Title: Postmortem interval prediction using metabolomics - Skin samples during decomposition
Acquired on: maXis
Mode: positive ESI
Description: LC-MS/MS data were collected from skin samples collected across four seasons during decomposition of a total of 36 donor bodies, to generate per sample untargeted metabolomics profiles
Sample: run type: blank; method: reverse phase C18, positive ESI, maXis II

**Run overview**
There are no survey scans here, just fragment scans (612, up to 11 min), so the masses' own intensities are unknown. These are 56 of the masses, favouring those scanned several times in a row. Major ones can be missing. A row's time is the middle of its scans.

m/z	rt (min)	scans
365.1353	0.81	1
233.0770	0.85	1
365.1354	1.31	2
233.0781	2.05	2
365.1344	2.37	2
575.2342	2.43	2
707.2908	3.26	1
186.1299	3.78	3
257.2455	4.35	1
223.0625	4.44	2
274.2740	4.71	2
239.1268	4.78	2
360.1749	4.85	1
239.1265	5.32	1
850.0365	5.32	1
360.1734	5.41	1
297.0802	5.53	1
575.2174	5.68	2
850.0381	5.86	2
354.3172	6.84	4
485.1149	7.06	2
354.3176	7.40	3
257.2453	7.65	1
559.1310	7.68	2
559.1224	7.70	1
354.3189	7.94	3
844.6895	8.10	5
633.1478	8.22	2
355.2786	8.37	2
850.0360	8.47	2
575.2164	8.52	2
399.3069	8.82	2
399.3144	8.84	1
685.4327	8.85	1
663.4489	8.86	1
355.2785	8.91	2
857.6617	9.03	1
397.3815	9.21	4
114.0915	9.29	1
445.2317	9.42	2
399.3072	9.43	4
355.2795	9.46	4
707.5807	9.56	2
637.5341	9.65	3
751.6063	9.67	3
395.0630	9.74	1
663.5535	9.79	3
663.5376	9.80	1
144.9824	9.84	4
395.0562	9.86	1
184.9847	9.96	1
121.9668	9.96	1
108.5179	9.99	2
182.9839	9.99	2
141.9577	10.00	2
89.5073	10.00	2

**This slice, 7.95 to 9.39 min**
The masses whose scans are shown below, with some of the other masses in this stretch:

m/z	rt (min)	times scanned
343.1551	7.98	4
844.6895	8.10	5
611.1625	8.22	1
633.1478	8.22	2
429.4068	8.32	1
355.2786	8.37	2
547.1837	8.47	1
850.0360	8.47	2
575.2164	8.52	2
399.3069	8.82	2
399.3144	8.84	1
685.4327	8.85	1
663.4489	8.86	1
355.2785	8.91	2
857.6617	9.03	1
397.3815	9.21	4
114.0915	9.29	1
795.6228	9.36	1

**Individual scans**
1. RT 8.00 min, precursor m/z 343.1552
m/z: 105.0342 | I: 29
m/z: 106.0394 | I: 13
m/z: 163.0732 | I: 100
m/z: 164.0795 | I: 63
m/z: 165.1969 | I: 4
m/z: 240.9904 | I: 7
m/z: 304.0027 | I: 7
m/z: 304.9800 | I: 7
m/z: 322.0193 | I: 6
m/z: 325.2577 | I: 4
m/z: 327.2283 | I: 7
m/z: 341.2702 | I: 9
Ion formula C20H23O5+; adduct and structure open. A better scan would help confirm this. Some main peaks are unassigned, so the spectrum may be mixed.

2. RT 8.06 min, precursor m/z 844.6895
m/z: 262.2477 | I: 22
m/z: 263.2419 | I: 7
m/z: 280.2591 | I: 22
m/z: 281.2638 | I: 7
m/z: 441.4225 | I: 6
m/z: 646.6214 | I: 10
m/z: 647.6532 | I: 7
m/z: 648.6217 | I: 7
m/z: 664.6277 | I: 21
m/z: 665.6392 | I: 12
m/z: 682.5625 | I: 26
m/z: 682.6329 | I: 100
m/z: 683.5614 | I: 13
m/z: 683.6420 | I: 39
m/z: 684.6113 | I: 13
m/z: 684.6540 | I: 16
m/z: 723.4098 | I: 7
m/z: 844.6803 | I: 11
Likely the lipid HexCer 42:1;O4 (C48H93NO10, [M+H]+).
Fragment ions:
- m/z 647.6532 C47H83+
- m/z 664.6277 C42H82NO4+
- m/z 665.6392 C43H85O4+
- m/z 682.5625 C40H76NO7+
- m/z 682.6329 C42H84NO5+
- m/z 684.6113 C41H82NO6+
- m/z 684.6540 C42H86NO5+
- m/z 844.6803 precursor

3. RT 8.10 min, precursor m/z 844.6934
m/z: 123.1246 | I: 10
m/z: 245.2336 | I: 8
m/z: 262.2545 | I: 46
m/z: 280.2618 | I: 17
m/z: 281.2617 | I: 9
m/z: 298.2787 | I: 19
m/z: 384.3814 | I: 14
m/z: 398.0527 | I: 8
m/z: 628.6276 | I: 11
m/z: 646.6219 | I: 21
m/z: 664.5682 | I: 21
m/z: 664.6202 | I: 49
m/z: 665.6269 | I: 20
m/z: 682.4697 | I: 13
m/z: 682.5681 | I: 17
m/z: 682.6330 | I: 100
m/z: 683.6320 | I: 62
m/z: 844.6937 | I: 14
A weak lead: HexCer 42:1;O4, C48H93NO10, [M+H]+. A better scan would help confirm this.
Fragment ions:
- m/z 262.2545 C18H32N+
- m/z 280.2618 C18H34NO+
- m/z 384.3814 C24H50NO2+
- m/z 628.6276 C39H82NO4+
- m/z 646.6219 C46H80N+
- m/z 664.5682 C37H78NO8+
- m/z 664.6202 C42H82NO4+
- m/z 665.6269 C46H81O2+
- m/z 682.5681 C40H76NO7+
- m/z 682.6330 C42H84NO5+
- m/z 683.6320 C46H83O3+
- m/z 844.6937 precursor

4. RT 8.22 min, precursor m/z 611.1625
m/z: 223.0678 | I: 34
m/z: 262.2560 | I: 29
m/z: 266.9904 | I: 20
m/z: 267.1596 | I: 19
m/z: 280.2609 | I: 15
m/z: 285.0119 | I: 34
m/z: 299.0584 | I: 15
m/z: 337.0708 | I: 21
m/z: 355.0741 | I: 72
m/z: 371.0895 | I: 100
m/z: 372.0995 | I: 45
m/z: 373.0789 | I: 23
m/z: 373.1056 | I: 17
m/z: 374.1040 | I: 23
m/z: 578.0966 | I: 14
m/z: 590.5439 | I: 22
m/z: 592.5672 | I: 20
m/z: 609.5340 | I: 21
Tentative composition C27H31O16+. Another ion of the same compound would help confirm this. Some main peaks are unassigned, so the spectrum may be mixed.

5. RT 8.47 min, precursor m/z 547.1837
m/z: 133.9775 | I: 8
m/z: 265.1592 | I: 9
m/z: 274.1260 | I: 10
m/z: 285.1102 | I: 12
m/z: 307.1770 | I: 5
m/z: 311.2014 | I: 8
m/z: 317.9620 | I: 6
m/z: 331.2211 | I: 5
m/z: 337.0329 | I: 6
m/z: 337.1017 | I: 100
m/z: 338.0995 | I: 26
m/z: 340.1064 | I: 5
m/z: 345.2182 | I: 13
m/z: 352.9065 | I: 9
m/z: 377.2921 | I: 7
Ranked ion formulas (unconfirmed): C25H31N4O8S+ 0.12.

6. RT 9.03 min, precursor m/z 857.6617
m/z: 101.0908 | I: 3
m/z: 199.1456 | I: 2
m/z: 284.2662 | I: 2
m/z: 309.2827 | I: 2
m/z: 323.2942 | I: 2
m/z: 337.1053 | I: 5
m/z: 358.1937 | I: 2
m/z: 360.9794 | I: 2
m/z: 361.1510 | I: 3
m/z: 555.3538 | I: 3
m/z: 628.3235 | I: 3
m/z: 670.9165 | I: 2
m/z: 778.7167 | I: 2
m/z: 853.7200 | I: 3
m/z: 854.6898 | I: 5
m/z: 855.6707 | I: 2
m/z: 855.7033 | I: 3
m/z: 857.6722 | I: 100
Tentative composition C44H93N2O13+. Another ion of the same compound would help confirm this.

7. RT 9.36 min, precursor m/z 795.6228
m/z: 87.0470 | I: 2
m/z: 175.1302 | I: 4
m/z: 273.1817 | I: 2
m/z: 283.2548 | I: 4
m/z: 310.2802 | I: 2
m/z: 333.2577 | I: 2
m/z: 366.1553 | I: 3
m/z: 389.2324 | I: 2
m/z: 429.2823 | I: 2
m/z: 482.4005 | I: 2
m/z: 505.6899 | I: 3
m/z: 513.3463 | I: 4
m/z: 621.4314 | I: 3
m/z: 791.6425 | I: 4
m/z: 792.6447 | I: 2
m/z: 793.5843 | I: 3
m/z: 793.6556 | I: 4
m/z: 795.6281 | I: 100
Tentative composition C45H88NaO9+. Another ion of the same compound would help confirm this.

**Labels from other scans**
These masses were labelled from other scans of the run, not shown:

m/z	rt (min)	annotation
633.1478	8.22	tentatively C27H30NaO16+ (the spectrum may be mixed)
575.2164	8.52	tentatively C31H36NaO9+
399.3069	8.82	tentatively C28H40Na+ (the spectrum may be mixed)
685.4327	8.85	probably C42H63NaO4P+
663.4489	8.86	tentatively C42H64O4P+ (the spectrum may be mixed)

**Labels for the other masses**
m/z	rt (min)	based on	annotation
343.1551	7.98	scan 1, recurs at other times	probably C20H23O5+ (the spectrum may be mixed) (perhaps background, or a peak's tail)
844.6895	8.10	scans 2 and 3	likely HexCer 42:1;O4, C48H93NO10 [M+H]+
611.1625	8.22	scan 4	tentatively C27H31O16+ (the spectrum may be mixed)
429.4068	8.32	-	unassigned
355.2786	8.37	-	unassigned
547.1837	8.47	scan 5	unassigned
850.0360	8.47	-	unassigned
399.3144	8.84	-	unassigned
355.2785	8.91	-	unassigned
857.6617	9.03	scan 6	tentatively C44H93N2O13+
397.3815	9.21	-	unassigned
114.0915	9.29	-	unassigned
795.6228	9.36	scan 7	tentatively C45H88NaO9+